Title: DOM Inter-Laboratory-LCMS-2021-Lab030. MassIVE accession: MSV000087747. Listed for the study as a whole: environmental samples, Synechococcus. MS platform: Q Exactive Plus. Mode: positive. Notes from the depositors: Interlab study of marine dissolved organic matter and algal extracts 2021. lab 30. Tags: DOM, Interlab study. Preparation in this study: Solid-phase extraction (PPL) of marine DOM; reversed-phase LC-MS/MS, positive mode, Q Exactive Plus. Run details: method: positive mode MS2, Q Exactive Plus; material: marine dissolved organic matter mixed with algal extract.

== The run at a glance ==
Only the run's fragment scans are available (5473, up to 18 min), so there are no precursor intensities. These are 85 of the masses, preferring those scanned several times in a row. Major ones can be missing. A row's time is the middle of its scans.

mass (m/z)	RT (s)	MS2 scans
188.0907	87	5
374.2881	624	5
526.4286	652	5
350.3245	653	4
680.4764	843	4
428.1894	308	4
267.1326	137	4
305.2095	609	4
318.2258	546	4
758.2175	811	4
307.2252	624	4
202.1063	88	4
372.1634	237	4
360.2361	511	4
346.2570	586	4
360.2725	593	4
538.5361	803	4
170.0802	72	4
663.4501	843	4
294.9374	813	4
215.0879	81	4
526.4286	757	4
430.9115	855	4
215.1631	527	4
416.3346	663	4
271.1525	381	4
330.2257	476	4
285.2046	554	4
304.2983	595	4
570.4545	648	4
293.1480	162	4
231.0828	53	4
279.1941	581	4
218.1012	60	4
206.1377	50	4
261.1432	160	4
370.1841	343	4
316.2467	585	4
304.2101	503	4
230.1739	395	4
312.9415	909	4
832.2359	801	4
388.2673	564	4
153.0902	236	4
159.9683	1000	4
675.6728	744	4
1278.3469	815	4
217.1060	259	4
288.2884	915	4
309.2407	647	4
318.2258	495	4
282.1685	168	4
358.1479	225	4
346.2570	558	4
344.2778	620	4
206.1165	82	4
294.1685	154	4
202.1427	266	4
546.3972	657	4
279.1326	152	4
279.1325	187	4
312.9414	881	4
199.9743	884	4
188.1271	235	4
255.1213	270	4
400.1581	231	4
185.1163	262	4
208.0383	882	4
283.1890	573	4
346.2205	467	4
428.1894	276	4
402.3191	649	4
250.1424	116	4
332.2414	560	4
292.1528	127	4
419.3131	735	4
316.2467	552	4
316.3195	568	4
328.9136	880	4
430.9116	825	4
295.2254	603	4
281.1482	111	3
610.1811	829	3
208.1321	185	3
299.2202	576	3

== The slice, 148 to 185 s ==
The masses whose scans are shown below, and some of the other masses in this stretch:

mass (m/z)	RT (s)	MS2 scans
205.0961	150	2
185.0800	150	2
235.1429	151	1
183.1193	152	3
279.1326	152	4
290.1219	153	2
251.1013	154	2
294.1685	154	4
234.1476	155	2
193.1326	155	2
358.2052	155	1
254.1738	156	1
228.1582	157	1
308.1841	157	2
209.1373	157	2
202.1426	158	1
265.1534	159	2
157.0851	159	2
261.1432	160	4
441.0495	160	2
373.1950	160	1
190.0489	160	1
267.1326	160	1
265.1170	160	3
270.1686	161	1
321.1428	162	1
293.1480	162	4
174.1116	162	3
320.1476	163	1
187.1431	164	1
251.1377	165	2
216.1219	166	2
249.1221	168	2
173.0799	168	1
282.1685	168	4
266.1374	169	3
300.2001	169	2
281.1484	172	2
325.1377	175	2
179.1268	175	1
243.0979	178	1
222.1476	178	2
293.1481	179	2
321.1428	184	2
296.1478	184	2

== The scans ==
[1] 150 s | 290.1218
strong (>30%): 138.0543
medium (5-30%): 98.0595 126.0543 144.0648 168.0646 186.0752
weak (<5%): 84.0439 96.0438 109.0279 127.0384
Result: Composition C12H20NO7+; not identified further. Estimated probability 1.00.
Assigned peaks: 98.0595: C5H8NO+ (C7H12O6 lost); 126.0543: C6H8NO2+ (C6H12O5 lost); 138.0543: C7H8NO2+ (C5H12O5 lost); 144.0648: C6H10NO3+ (C6H10O4 lost); 168.0646: C8H10NO3+ (C4H10O4 lost); 186.0752: C8H12NO4+ (C4H8O3 lost)

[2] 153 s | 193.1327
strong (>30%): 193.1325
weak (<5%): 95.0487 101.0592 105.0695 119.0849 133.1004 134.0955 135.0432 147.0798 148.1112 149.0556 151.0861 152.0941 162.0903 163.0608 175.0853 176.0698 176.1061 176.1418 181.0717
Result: Composition C11H17N2O+; not identified further. Estimated probability 0.96.
Assigned peaks: 95.0487: C6H7O+ (C5H10N2 lost); 105.0695: C8H9+ (C3H8N2O lost); 119.0849: C9H11+ (C2H6N2O lost); 133.1004: C10H13+ (CH4N2O lost); 134.0955: C9H12N+ (C2H5NO lost); 147.0798: C10H11O+ (CH6N2 lost); 148.1112: C10H14N+ (CH3NO lost); 151.0861: C8H11N2O+ (C3H6 lost); 152.0941: C8H12N2O+•; 162.0903: C10H12NO+ (CH5N lost); 176.1061: C11H14NO+ (NH3 lost); 193.1325: C11H17N2O+ (precursor)

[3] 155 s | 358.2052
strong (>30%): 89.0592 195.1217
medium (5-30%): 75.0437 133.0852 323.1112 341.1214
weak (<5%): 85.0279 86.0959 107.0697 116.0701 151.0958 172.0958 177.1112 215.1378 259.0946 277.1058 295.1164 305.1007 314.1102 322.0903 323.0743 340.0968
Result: Ion C14H32NO9+, likely [M+NH4]+ of C14H28O9; structure open. Estimated probability 0.96.
Assigned peaks: 75.0437: C3H7O2+; 89.0592: C4H9O2+; 133.0852: C6H13O3+; 177.1112: C8H17O4+ (C6H15NO5 lost); 195.1217: C8H19O5+ (C6H13NO4 lost)

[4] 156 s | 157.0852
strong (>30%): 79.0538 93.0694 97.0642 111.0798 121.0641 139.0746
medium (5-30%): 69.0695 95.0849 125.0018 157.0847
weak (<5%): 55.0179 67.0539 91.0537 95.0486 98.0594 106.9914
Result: Composition C8H13O3+; not identified further. Estimated probability 1.00.
Assigned peaks: 69.0695: C5H9+ (C3H4O3 lost); 79.0538: C6H7+ (C2H6O3 lost); 93.0694: C7H9+ (CH2O2 + H2O lost); 95.0849: C7H11+ (CH2O3 lost); 97.0642: C6H9O+ (C2H4O2 lost); 111.0798: C7H11O+ (CH2O2 lost); 121.0641: C8H9O+ (2 H2O lost); 139.0746: C8H11O2+ (H2O lost); 157.0847: C8H13O3+ (precursor)

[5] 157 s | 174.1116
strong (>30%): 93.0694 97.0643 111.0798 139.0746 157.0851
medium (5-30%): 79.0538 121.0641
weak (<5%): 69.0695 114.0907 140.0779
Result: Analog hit: gamma-Octanolactone | CCCCC1CCC(=O)O1 | [M+NH4]+ | delta +13.9793 | +O -H2. Ion C8H16NO3+, neutral C8H12O3. Likely change: CH2 oxidized to a carbonyl. The scaffold is a hypothesis.
Assigned peaks: 69.0695: C5H9+ (C3H7NO3 lost); 79.0538: C6H7+; 97.0643: C6H9O+ (C2H7NO2 lost); 111.0798: C7H11O+ (CH5NO2 lost); 121.0641: C8H9O+ (2 H2O + NH3 lost); 139.0746: C8H11O2+ (H2O + NH3 lost); 157.0851: C8H13O3+ (NH3 lost)

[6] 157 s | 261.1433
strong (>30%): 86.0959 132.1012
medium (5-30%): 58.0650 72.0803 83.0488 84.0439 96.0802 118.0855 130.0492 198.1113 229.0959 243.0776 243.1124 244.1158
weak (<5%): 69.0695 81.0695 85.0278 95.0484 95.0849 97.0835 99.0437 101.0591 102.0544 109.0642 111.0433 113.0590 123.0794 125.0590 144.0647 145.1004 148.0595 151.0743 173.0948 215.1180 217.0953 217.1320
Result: Ion C11H21N2O5+, likely [M+H]+ of C11H20N2O5; structure open. Estimated probability 0.96.
Assigned peaks: 58.0650: C3H8N+; 72.0803: C4H10N+ (C7H11NO5 lost); 83.0488: C5H7O+ (C6H14N2O4 lost); 84.0439: C4H6NO+ (C7H15NO4 lost); 85.0278: C4H5O2+ (C7H16N2O3 lost); 86.0959: C5H12N+ (C6H9NO5 lost); 95.0484: C6H7O+ (C5H14N2O4 lost); 95.0849: C7H11+ (C4H10N2O5 lost); 96.0802: C6H10N+ (C5H11NO5 lost); 99.0437: C5H7O2+ (C6H14N2O3 lost); 109.0642: C7H9O+ (C4H12N2O4 lost); 118.0855: C5H12NO2+ (C6H9NO3 lost); 130.0492: C5H8NO3+ (C6H13NO2 lost); 132.1012: C6H14NO2+ (C5H7NO3 lost); 148.0595: C5H10NO4+ (C6H11NO lost); 198.1113: C10H16NO3+ (CH5NO2 lost); 244.1158: C11H18NO5+ (NH3 lost)

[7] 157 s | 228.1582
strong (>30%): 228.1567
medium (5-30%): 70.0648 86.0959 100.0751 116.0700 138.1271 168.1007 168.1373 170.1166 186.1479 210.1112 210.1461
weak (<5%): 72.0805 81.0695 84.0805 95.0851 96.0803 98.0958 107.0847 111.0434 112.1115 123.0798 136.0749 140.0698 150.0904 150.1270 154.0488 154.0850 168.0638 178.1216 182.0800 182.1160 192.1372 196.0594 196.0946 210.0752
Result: Ion C12H22NO3+, likely [M+H]+ of C12H21NO3; structure open. Estimated probability 0.84.
Assigned peaks: 70.0648: C4H8N+ (C8H14O3 lost); 72.0805: C4H10N+ (C8H12O3 lost); 81.0695: C6H9+ (C6H13NO3 lost); 84.0805: C5H10N+ (C7H12O3 lost); 86.0959: C5H12N+ (C7H10O3 lost); 95.0851: C7H11+ (C5H11NO3 lost); 96.0803: C6H10N+ (C6H12O3 lost); 98.0958: C6H12N+ (C6H10O3 lost); 100.0751: C5H10NO+ (C7H12O2 lost); 107.0847: C8H11+ (C4H11NO3 lost); 111.0434: C6H7O2+ (C6H15NO lost); 112.1115: C7H14N+ (C5H8O3 lost); 116.0700: C5H10NO2+ (C7H12O lost); 123.0798: C8H11O+ (C4H11NO2 lost); 138.1271: C9H16N+ (C3H6O3 lost); 140.0698: C7H10NO2+ (C5H12O lost); 150.0904: C9H12NO+; 150.1270: C10H16N+ (C2H6O3 lost); 154.0850: C8H12NO2+ (C4H10O lost); 168.1007: C9H14NO2+ (C3H8O lost); 168.1373: C10H18NO+ (C2H4O2 lost); 170.1166: C9H16NO2+ (C3H6O lost); 178.1216: C11H16NO+; 182.1160: C10H16NO2+ (C2H6O lost); 186.1479: C10H20NO2+ (C2H2O lost); 192.1372: C12H18NO+ (2 H2O lost); 228.1567: C12H22NO3+ (precursor)

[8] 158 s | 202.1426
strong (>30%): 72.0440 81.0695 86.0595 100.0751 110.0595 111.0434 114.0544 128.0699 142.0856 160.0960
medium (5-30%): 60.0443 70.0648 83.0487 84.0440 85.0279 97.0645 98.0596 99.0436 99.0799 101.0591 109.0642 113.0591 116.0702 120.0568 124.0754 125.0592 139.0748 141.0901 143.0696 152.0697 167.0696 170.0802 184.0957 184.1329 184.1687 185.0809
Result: Ion C10H20NO3+, likely [M+H]+ of C10H19NO3; structure open. Estimated probability 0.87.
Assigned peaks: 60.0443: C2H6NO+ (C8H14O2 lost); 70.0648: C4H8N+ (C6H12O3 lost); 72.0440: C3H6NO+ (C7H14O2 lost); 81.0695: C6H9+ (C4H11NO3 lost); 83.0487: C5H7O+ (C5H13NO2 lost); 84.0440: C4H6NO+ (C6H14O2 lost); 85.0279: C4H5O2+ (C6H15NO lost); 86.0595: C4H8NO+ (C6H12O2 lost); 97.0645: C6H9O+ (C4H11NO2 lost); 98.0596: C5H8NO+ (C5H12O2 lost); 99.0436: C5H7O2+ (C5H13NO lost); 99.0799: C6H11O+ (C4H9NO2 lost); 100.0751: C5H10NO+ (C5H10O2 lost); 101.0591: C5H9O2+ (C5H11NO lost); 109.0642: C7H9O+; 110.0595: C6H8NO+; 111.0434: C6H7O2+; 113.0591: C6H9O2+ (C4H11NO lost); 114.0544: C5H8NO2+ (C5H12O lost); 116.0702: C5H10NO2+ (C5H10O lost); 120.0568: C8H8O+•; 124.0754: C7H10NO+; 125.0592: C7H9O2+; 128.0699: C6H10NO2+ (C4H10O lost); 139.0748: C8H11O2+; 141.0901: C8H13O2+ (C2H7NO lost); 142.0856: C7H12NO2+ (C3H8O lost); 143.0696: C7H11O3+ (C3H9N lost); 160.0960: C7H14NO3+ (C3H6 lost); 184.1329: C10H18NO2+ (H2O lost)

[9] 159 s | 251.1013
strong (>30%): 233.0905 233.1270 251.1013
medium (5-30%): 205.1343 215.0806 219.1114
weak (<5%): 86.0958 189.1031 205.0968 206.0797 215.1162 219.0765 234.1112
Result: Composition C12H15N2O4+; not identified further. Estimated probability 0.99.
Assigned peaks: 215.0806: C12H11N2O2+ (2 H2O lost); 233.0905: C12H13N2O3+ (H2O lost); 251.1013: C12H15N2O4+ (precursor)

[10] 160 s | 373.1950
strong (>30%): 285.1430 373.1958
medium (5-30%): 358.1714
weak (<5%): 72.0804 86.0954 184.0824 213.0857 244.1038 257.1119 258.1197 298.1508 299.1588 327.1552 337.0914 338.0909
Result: Ion C17H29N2O7+, likely [M+H]+ of C17H28N2O7; structure open. Estimated probability 0.94.
Assigned peaks: 285.1430: C13H21N2O5+ (C4H8O2 lost); 299.1588: C14H23N2O5+ (C3H6O2 lost); 358.1714: C16H26N2O7+•; 373.1958: C17H29N2O7+ (precursor)

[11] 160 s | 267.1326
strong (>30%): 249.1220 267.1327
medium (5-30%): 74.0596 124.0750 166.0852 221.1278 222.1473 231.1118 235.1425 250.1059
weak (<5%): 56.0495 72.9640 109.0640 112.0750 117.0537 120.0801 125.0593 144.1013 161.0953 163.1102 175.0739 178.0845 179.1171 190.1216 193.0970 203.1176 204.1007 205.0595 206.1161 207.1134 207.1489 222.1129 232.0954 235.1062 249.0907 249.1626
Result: Ion C13H19N2O4+, likely [M+H]+ of C13H18N2O4; structure open. Estimated probability 0.74.
Assigned peaks: 74.0596: C3H8NO+ (C10H11NO3 lost); 117.0537: C5H9O3+ (C8H10N2O lost); 120.0801: C8H10N+ (C5H9NO4 lost); 124.0750: C7H10NO+ (C6H9NO3 lost); 166.0852: C9H12NO2+ (C4H7NO2 lost); 190.1216: C12H16NO+ (CH3NO3 lost); 203.1176: C12H15N2O+ (CH2O2 + H2O lost); 221.1278: C12H17N2O2+ (CH2O2 lost); 231.1118: C13H15N2O2+ (2 H2O lost); 232.0954: C13H14NO3+ (H2O + NH3 lost); 235.1062: C12H15N2O3+ (CH4O lost); 249.1220: C13H17N2O3+ (H2O lost); 250.1059: C13H16NO4+ (NH3 lost); 267.1327: C13H19N2O4+ (precursor)

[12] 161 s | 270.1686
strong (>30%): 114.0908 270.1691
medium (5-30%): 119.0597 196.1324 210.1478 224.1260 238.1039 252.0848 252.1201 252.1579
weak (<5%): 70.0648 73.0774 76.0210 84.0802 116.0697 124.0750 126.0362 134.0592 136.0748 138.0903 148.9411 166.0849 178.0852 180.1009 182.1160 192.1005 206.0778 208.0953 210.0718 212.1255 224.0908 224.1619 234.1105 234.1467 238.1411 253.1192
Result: Composition C14H24NO4+; not identified further. Estimated probability 0.91.
Assigned peaks: 70.0648: C4H8N+; 114.0908: C6H12NO+ (C8H12O3 lost); 134.0592: C8H8NO+; 182.1160: C10H16NO2+ (C4H8O2 lost); 196.1324: C11H18NO2+ (C3H6O2 lost); 210.1478: C12H20NO2+ (C2H4O2 lost); 224.1260: C12H18NO3+ (C2H6O lost); 252.1579: C14H22NO3+ (H2O lost); 270.1691: C14H24NO4+ (precursor)

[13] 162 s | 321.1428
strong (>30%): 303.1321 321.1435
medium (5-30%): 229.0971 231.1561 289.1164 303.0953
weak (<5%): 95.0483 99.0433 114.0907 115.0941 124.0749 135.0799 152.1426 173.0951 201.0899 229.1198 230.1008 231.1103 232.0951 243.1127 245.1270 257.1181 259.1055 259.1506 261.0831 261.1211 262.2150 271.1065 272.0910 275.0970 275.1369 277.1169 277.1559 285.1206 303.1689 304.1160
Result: Composition C16H21N2O5+; not identified further. Estimated probability 1.00.
Assigned peaks: 114.0907: C6H12NO+; 152.1426: C10H18N+ (C6H3NO5 lost); 245.1270: C14H17N2O2+ (C2H4O3 lost); 261.1211: C14H17N2O3+ (C2H4O2 lost); 271.1065: C15H15N2O3+; 275.1369: C15H19N2O3+ (CH2O2 lost); 289.1164: C15H17N2O4+ (CH4O lost); 303.1321: C16H19N2O4+ (H2O lost); 304.1160: C16H18NO5+ (NH3 lost); 321.1435: C16H21N2O5+ (precursor)

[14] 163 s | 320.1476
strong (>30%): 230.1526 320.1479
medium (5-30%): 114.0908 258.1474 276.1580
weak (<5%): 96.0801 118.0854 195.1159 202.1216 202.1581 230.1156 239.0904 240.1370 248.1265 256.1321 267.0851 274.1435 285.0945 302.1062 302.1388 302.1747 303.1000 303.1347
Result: Ion C17H22NO5+, likely [M+H]+ of C17H21NO5; structure open. Estimated probability 0.87.
Assigned peaks: 114.0908: C6H12NO+; 202.1216: C13H16NO+ (C4H6O4 lost); 202.1581: C14H20N+ (C3H2O5 lost); 230.1526: C15H20NO+ (C2H2O4 lost); 240.1370: C16H18NO+ (CH4O4 lost); 256.1321: C16H18NO2+ (CH2O2 + H2O lost); 258.1474: C16H20NO2+ (CH2O3 lost); 276.1580: C16H22NO3+ (CO2 lost); 320.1479: C17H22NO5+ (precursor)

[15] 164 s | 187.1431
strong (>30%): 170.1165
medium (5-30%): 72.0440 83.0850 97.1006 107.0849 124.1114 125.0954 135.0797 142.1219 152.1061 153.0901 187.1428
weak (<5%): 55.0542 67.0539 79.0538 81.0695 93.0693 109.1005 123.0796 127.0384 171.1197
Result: Composition C9H19N2O2+; not identified further. Estimated probability 1.00.
Assigned peaks: 72.0440: C3H6NO+ (C6H13NO lost); 83.0850: C6H11+ (C3H8N2O2 lost); 97.1006: C7H13+ (C2H6N2O2 lost); 107.0849: C8H11+; 124.1114: C8H14N+ (CH5NO2 lost); 125.0954: C8H13O+ (CH6N2O lost); 142.1219: C8H16NO+ (CH3NO lost); 152.1061: C9H14NO+ (H2O + NH3 lost); 170.1165: C9H16NO2+ (NH3 lost); 187.1428: C9H19N2O2+ (precursor)
Structure candidates for C9H18N2O2 [M+H]+, most likely first: nonanediamide, NC(=O)CCCCCCCC(N)=O (0.37); not listed (0.63)

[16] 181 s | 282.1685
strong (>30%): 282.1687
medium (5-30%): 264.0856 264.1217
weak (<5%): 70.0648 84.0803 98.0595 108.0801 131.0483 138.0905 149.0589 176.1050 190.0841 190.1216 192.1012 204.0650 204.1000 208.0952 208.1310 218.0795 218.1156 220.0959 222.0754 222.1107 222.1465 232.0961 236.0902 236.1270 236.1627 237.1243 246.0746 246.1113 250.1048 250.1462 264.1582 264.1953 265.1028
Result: Ion C15H24NO4+, likely [M+H]+ of C15H23NO4; structure open.

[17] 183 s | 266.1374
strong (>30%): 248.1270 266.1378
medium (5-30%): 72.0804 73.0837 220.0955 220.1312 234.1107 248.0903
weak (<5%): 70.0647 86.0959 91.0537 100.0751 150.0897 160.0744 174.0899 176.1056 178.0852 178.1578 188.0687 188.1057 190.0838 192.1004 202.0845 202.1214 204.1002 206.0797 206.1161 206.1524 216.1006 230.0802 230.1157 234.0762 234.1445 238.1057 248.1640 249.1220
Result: Composition C14H20NO4+; not identified further. Estimated probability 1.00.
Assigned peaks: 70.0647: C4H8N+ (C10H12O4 lost); 72.0804: C4H10N+ (C10H10O4 lost); 91.0537: C7H7+ (C7H13NO4 lost); 100.0751: C5H10NO+ (C9H10O3 lost); 150.0897: C9H12NO+ (C5H8O3 lost); 160.0744: C10H10NO+ (C4H10O3 lost); 174.0899: C11H12NO+ (C3H8O3 lost); 176.1056: C11H14NO+ (C3H6O3 lost); 178.0852: C10H12NO2+ (C4H8O2 lost); 178.1578: C12H20N+ (C2O4 lost); 188.0687: C11H10NO2+; 188.1057: C12H14NO+ (C2H6O3 lost); 192.1004: C11H14NO2+ (C3H6O2 lost); 202.0845: C12H12NO2+; 202.1214: C13H16NO+ (CH2O2 + H2O lost); 204.1002: C12H14NO2+ (C2H6O2 lost); 206.0797: C11H12NO3+ (C3H8O lost); 206.1161: C12H16NO2+ (C2H4O2 lost); 216.1006: C13H14NO2+; 220.0955: C12H14NO3+ (C2H6O lost); 220.1312: C13H18NO2+ (CH2O2 lost); 230.1157: C14H16NO2+ (2 H2O lost); 234.1107: C13H16NO3+ (CH4O lost); 238.1057: C12H16NO4+ (C2H4 lost); 248.1270: C14H18NO3+ (H2O lost); 266.1378: C14H20NO4+ (precursor)

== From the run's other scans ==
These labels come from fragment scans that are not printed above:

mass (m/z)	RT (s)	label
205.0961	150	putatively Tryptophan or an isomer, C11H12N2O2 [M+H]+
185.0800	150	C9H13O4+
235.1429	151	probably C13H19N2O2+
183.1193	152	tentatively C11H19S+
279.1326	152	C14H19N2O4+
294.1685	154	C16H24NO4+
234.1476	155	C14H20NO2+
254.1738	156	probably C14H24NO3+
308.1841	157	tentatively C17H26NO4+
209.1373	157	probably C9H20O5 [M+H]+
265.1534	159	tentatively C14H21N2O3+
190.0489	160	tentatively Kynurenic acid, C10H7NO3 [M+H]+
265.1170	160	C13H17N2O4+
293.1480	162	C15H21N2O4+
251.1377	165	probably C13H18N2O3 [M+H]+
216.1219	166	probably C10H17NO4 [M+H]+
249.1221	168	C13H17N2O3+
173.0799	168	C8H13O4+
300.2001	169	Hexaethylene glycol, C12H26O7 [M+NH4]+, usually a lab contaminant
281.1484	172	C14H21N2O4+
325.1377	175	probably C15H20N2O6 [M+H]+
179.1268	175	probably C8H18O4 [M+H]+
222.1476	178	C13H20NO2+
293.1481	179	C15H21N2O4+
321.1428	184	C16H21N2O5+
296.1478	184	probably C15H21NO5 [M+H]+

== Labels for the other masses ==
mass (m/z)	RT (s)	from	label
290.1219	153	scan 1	C12H20NO7+
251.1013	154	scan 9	C12H15N2O4+
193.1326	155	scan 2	C11H17N2O+
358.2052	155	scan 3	probably C14H28O9 [M+NH4]+
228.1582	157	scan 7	probably C12H21NO3 [M+H]+
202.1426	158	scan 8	probably C10H19NO3 [M+H]+
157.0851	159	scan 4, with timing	probably [M+H]+ of the molecule that gives 174.1116 (C8H12O3)
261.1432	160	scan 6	probably C11H20N2O5 [M+H]+
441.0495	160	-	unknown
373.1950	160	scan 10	probably C17H28N2O7 [M+H]+
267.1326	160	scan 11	probably C13H18N2O4 [M+H]+
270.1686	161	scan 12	C14H24NO4+
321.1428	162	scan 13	C16H21N2O5+
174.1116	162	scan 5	probably C8H12O3 [M+NH4]+
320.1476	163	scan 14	probably C17H21NO5 [M+H]+
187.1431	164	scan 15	C9H19N2O2+
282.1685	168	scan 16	probably C15H23NO4 [M+H]+
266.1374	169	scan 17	C14H20NO4+
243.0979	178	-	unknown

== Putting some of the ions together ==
- At 162 s, 2 masses probably come from one molecule, C8H12O3: 174.1116 [M+NH4]+ and 157.0851 [M+H]+.